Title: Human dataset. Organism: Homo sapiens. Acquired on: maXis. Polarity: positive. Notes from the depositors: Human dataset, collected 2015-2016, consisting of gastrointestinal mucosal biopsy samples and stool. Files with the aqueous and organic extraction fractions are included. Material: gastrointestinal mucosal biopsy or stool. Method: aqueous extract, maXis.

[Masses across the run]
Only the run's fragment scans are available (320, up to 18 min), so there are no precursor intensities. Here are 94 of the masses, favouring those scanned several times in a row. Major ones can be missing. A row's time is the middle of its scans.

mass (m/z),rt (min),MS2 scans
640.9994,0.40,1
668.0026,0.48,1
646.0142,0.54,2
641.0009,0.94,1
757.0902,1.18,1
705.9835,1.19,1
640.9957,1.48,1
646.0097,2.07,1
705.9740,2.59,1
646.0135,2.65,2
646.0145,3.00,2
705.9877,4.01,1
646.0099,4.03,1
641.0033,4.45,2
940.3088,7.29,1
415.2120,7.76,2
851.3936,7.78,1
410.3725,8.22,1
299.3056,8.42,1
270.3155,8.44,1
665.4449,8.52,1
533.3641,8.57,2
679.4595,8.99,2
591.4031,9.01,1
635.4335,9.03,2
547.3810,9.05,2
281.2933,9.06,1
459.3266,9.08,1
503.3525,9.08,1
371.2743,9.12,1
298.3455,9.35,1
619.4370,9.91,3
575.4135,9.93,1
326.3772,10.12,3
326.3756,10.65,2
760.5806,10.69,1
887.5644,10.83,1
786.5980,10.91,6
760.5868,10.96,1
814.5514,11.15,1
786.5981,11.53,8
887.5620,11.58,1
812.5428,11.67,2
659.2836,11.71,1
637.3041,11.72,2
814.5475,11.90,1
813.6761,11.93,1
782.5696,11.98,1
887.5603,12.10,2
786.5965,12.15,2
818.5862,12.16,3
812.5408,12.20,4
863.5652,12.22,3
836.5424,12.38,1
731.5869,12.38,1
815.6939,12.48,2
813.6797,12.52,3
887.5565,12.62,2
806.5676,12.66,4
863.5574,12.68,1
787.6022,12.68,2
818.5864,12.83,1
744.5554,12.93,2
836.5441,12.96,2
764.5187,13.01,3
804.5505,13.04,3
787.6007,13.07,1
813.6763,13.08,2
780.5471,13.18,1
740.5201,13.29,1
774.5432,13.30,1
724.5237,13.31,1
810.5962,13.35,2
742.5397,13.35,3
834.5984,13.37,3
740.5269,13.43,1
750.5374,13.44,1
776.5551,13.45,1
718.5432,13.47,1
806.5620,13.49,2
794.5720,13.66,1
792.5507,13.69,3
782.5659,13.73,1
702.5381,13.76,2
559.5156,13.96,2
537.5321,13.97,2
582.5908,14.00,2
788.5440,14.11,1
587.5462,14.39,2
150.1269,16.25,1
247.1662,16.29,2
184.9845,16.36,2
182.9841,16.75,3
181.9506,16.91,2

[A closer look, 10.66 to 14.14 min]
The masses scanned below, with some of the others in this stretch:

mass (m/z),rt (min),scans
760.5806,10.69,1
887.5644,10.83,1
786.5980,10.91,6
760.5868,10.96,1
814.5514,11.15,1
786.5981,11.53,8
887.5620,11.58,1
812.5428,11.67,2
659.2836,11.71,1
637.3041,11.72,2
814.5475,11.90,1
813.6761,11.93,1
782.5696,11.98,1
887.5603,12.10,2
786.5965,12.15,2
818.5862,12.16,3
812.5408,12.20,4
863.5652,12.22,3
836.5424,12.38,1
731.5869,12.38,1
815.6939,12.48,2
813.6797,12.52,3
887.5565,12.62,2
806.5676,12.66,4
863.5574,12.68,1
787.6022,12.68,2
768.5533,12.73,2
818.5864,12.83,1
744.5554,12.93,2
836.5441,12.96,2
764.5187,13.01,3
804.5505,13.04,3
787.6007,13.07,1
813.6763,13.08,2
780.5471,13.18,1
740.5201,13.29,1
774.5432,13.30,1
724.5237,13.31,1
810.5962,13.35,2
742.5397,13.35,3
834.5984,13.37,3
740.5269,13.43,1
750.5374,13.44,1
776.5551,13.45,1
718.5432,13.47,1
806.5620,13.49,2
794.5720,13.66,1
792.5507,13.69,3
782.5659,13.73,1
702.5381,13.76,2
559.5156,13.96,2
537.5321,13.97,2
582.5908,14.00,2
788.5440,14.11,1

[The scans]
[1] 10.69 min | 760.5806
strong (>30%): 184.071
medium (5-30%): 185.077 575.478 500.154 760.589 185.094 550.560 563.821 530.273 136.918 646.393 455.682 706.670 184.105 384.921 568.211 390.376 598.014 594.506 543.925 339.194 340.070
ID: Fragments are those of a phosphatidylcholine. Mass fits PC 34:1, C42H82NO8P, as [M+H]+. Only the total of carbons and double bonds is known.
Annotated peaks:
  575.478 C33H68O5P+
  594.506 C36H68NO5+
  760.589 precursor

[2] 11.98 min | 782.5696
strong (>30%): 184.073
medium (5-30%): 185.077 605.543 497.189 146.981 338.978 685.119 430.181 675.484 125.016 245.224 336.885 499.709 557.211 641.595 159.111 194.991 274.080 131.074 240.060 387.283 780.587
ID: [M+H]+ of PC 36:4, C44H80NO8P.
Annotated peaks:
  240.060 C7H15NO6P+
  245.224 C18H29+

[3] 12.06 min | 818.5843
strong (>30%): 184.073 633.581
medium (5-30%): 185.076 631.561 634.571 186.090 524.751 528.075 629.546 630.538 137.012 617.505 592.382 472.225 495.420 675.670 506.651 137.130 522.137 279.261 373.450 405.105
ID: phosphatidylserine; PS 38:1; C44H84NO10P; [M+H]+. Only the total of carbons and double bonds is known.
Annotated peaks:
  186.090 C12H12NO+
  629.546 C41H73O4+
  633.581 C41H77O4+

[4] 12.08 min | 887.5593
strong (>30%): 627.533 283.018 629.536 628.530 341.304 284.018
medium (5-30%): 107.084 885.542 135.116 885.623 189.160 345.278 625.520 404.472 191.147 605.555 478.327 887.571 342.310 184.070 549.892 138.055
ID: Probably PI 36:1, C45H85O13P, as [M+Na]+.
Annotated peaks:
  107.084 C8H11+
  135.116 C10H15+
  341.304 C21H41O3+

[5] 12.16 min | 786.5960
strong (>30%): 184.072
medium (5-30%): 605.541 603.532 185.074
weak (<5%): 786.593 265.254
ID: [M+H]+ of PC 36:2, C44H84NO8P (rule-based lipid annotation). Sum composition; the individual chains are not resolved.
Annotated peaks:
  265.254 C18H33O+
  603.532 C39H71O4+
  786.593 precursor

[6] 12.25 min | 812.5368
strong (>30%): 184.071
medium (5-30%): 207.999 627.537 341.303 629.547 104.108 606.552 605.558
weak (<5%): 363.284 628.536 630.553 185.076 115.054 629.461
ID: A weak lead: PS 38:4, C44H78NO10P, [M+H]+.
Annotated peaks:
  115.054 C9H7+
  207.999 C5H7NO6P+
  341.303 C21H41O3+
  627.537 C41H71O4+
  628.536 C37H75NO4P+
  629.547 C41H73O4+

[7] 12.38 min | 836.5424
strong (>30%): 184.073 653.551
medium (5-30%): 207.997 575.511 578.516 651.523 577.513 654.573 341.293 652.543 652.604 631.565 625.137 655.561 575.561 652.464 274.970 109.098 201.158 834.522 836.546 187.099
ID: Probably PS 40:6, C46H78NO10P, as [M+H]+.
Annotated peaks:
  631.565 C41H75O4+
  652.464 C37H67NO6P+
  652.543 C39H75NO4P+
  652.604 C44H78NO2+
  653.551 C43H73O4+
  836.546 precursor

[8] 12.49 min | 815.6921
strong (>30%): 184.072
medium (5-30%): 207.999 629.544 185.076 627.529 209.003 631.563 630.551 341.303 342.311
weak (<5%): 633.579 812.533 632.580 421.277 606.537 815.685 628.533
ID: Ion formula probably C47H96N2O6P+.
Annotated peaks:
  207.999 C5H7NO6P+
  341.303 C21H41O3+

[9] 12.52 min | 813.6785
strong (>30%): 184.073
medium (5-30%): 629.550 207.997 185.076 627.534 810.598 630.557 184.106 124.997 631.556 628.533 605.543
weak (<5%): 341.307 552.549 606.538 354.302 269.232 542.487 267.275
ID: sphingomyelin; SM 42:2;O2; C47H93N2O6P; [M+H]+. Only the total of carbons and double bonds is known.
Annotated peaks:
  124.997 C4HN2O3+
  630.557 C37H77NO4P+

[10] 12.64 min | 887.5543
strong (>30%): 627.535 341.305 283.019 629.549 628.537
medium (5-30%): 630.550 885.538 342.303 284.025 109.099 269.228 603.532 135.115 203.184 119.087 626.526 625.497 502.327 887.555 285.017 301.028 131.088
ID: Probably PI 36:1, C45H85O13P, as [M+Na]+. A better scan would help confirm this.
Annotated peaks:
  341.305 C21H41O3+
  887.555 precursor

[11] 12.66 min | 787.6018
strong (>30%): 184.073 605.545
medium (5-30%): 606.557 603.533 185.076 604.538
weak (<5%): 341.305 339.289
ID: Ion formula probably C44H85NO8P+. Class: Glycerophospholipids. The selected precursor is its M+1 isotope peak.

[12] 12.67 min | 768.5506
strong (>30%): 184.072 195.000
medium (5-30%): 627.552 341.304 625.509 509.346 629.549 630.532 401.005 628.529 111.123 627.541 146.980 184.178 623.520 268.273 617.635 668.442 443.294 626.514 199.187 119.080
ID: Ion formula probably C43H79NO8P+. Class: Glycerophospholipids.
Annotated peaks:
  341.304 C21H41O3+
  443.294 C24H44O5P+
  628.529 C40H70NO4+
  629.549 C41H73O4+

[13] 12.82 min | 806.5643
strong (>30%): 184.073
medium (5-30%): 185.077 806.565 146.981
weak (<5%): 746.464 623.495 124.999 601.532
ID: Likely formula C46H80NO8P ([M+H]+, ion C46H81NO8P+). Class: Glycerophospholipids. A better scan would help confirm this.
Annotated peaks:
  124.999 C2H6O4P+
  806.565 precursor

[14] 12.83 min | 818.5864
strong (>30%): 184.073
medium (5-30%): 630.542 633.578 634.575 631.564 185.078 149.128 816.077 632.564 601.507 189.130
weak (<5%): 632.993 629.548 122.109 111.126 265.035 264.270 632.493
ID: A weak lead: PC 36:2;O2, C44H84NO10P, [M+H]+.
Annotated peaks:
  264.270 C18H34N+
  265.035 C12H9O7+
  629.548 C41H73O4+
  630.542 C40H72NO4+
  631.564 C41H75O4+
  633.578 C41H77O4+
  634.575 C40H76NO4+

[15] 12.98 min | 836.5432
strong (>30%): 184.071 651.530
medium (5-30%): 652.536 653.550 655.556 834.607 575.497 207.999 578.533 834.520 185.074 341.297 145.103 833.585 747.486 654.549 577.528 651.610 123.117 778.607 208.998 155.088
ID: Probably PS 40:6, C46H78NO10P, as [M+H]+.
Annotated peaks:
  123.117 C9H15+
  207.999 C5H7NO6P+
  208.998 C9H6O4P+
  578.533 C40H68NO+
  651.610 C45H79O2+
  653.550 C43H73O4+

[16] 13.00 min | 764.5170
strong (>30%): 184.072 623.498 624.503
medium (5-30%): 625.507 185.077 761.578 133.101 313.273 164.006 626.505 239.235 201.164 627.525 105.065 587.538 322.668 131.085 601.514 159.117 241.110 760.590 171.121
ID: Ion formula probably C43H75NO8P+. Class: Glycerophospholipids.
Annotated peaks:
  131.085 C10H11+
  133.101 C10H13+
  159.117 C12H15+
  201.164 C15H21+
  239.235 C16H31O+
  313.273 C19H37O3+
  587.538 C39H71O3+

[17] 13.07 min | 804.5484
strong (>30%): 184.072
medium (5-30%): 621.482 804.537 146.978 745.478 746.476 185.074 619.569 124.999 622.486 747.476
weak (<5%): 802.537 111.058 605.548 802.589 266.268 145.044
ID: Probably PC 38:7, C46H78NO8P, as [M+H]+.
Annotated peaks:
  124.999 C2H6O4P+
  605.548 C39H73O4+
  619.569 C40H75O4+
  745.478 C43H70O8P+ (loss of C3H9N)
  746.476 C42H69NO8P+ (loss of C4H10)

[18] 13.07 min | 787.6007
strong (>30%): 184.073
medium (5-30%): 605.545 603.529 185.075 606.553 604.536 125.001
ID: The ion is C44H85NO8P+. Class: Glycerophospholipids. The selected precursor is its M+1 isotope peak.

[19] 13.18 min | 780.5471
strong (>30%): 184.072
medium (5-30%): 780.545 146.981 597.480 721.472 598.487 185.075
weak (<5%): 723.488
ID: Ion formula probably C42H80NNaO8P+.
Annotated peaks:
  146.981 C2H5NaO4P+
  721.472 C39H71NaO8P+ (loss of C3H9N)
  723.488 C39H73NaO8P+ (loss of C3H7N)
  780.545 precursor

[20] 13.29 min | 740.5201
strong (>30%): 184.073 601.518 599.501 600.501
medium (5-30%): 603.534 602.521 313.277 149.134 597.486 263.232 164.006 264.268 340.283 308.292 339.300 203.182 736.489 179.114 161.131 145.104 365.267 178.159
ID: The ion is C41H75NO8P+. Class: Glycerophospholipids.
Annotated peaks:
  161.131 C12H17+
  178.159 C12H20N+
  264.268 C18H34N+
  308.292 C20H38NO+
  340.283 C20H38NO3+
  365.267 C22H37O4+
  599.501 C39H67O4+
  601.518 C39H69O4+
  603.534 C39H71O4+

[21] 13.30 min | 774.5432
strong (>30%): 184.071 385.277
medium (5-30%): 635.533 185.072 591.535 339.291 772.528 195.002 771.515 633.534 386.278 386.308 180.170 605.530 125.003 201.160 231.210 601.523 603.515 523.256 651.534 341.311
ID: Ion formula probably C45H77NO7P+. Class: Glycerophospholipids.
Annotated peaks:
  231.210 C17H27+
  591.535 C38H71O4+
  633.534 C40H74O3P+
  651.534 C43H71O4+

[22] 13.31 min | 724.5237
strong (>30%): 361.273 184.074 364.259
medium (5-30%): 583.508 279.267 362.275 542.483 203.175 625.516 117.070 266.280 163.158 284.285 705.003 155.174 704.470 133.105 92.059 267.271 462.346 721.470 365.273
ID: The ion is C41H75NO7P+.
Annotated peaks:
  117.070 C9H9+
  279.267 C19H35O+
  361.273 C23H37O3+
  364.259 C18H39NO4P+
  583.508 C39H67O3+
  625.516 C41H69O4+

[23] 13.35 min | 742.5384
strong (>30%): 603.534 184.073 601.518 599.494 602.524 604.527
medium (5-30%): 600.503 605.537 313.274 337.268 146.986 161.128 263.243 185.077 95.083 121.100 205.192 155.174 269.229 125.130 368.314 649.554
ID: The ion is C41H77NO8P+. Class: Glycerophospholipids.
Annotated peaks:
  121.100 C9H13+
  313.274 C19H37O3+
  368.314 C22H42NO3+
  601.518 C39H69O4+
  602.524 C35H73NO4P+
  603.534 C39H71O4+
  604.527 C38H70NO4+

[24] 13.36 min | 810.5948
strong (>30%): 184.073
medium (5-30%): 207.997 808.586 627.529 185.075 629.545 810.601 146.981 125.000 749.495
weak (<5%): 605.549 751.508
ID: Likely formula C46H84NO8P ([M+H]+, ion C46H85NO8P+). Class: Glycerophospholipids.
Annotated peaks:
  125.000 C2H6O4P+
  605.549 C39H73O4+
  810.601 precursor

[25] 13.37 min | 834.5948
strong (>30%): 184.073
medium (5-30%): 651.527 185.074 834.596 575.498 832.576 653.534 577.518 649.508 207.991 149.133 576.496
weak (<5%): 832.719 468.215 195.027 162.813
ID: Probably PC 40:6, C48H84NO8P, as [M+H]+.
Annotated peaks:
  149.133 C11H17+
  468.215 C23H35NO7P+
  576.496 C36H66NO4+
  577.518 C37H69O4+
  834.596 precursor

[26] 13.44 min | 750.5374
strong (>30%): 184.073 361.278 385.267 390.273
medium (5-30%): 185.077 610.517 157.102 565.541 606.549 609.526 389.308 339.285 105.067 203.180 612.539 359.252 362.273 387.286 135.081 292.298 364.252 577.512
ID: Ion formula probably C43H77NO7P+.
Annotated peaks:
  135.081 C9H11O+
  157.102 C12H13+
  203.180 C15H23+
  292.298 C20H38N+
  387.286 C25H39O3+
  390.273 C20H41NO4P+
  609.526 C41H69O3+

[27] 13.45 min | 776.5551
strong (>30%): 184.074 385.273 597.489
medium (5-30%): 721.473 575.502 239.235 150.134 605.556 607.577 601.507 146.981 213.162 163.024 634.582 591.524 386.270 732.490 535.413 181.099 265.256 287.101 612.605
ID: Ion formula probably C45H79NO7P+.
Annotated peaks:
  181.099 C7H18O3P+
  213.162 C16H21+
  239.235 C16H31O+
  386.270 C24H36NO3+
  575.502 C37H67O4+
  607.577 C43H75O+
  612.605 C42H78NO+
  732.490 C42H71NO7P+ (loss of C3H8)

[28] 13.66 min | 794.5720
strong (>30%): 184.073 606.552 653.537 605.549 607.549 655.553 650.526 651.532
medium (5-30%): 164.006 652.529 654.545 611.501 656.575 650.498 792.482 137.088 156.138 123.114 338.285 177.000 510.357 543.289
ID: Level 4: C45H81NO8P+.
Annotated peaks:
  156.138 C9H18NO+
  338.285 C24H36N+
  510.357 C25H53NO7P+
  605.549 C39H73O4+
  650.526 C39H73NO4P+

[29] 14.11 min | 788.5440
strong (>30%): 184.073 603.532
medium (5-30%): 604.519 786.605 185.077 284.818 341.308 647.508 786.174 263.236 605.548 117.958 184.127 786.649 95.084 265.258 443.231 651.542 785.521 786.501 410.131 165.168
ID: PS 36:2, C42H78NO10P, [M+H]+; phosphatidylserine by its class-specific fragments.
Annotated peaks:
  263.236 C18H31O+
  603.532 C39H71O4+
  605.548 C39H73O4+

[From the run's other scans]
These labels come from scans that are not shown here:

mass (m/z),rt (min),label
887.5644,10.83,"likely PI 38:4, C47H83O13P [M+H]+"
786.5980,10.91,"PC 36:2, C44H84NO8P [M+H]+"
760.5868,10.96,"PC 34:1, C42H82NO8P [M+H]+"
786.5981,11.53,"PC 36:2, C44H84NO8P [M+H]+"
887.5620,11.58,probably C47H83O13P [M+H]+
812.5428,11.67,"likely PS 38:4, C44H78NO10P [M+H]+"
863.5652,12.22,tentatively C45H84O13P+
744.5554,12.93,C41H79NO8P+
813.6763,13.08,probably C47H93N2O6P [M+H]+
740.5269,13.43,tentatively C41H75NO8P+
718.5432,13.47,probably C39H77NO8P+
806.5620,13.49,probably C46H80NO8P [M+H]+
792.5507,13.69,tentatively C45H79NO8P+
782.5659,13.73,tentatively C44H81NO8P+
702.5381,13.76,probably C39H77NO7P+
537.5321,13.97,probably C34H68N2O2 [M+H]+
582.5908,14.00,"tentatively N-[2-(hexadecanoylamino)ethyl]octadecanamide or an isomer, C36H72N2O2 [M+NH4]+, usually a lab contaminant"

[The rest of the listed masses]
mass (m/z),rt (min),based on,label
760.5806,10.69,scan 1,"PC 34:1, C42H82NO8P [M+H]+"
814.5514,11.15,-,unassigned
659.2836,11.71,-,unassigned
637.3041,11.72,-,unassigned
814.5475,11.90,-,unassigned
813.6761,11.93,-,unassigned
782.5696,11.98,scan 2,"PC 36:4, C44H80NO8P [M+H]+"
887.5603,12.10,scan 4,"likely PI 36:1, C45H85O13P [M+Na]+"
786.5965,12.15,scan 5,"PC 36:2, C44H84NO8P [M+H]+"
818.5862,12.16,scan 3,"PS 38:1, C44H84NO10P [M+H]+"
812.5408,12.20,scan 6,"tentatively PS 38:4, C44H78NO10P [M+H]+"
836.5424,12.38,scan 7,"likely PS 40:6, C46H78NO10P [M+H]+"
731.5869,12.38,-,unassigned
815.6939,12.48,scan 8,tentatively C47H96N2O6P+
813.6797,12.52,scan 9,"SM 42:2;O2, C47H93N2O6P [M+H]+"
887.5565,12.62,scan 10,"likely PI 36:1, C45H85O13P [M+Na]+"
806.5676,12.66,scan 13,probably C46H80NO8P [M+H]+
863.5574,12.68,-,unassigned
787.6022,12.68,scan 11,perhaps an isotope peak of C44H85NO8P+
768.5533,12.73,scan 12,tentatively C43H79NO8P+
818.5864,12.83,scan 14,"tentatively PC 36:2;O2, C44H84NO10P [M+H]+"
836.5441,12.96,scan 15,"likely PS 40:6, C46H78NO10P [M+H]+"
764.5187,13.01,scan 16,tentatively C43H75NO8P+
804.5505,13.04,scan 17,"likely PC 38:7, C46H78NO8P [M+H]+"
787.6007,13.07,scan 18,perhaps an isotope peak of C44H85NO8P+
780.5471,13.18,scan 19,tentatively C42H80NNaO8P+
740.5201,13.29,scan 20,C41H75NO8P+
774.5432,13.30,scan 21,tentatively C45H77NO7P+
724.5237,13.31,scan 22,C41H75NO7P+
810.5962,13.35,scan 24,probably C46H84NO8P [M+H]+
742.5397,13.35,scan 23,C41H77NO8P+
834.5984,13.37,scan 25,"likely PC 40:6, C48H84NO8P [M+H]+"
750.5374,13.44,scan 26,tentatively C43H77NO7P+
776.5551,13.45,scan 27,tentatively C45H79NO7P+
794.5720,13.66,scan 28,C45H81NO8P+
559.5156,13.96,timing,probably [M+Na]+ of the molecule that gives 537.5321 (C34H68N2O2)
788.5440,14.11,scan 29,"PS 36:2, C42H78NO10P [M+H]+"

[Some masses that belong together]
- At 13.97 min, 2 masses probably come from one molecule, C34H68N2O2: 537.5321 [M+H]+ and 559.5156 [M+Na]+.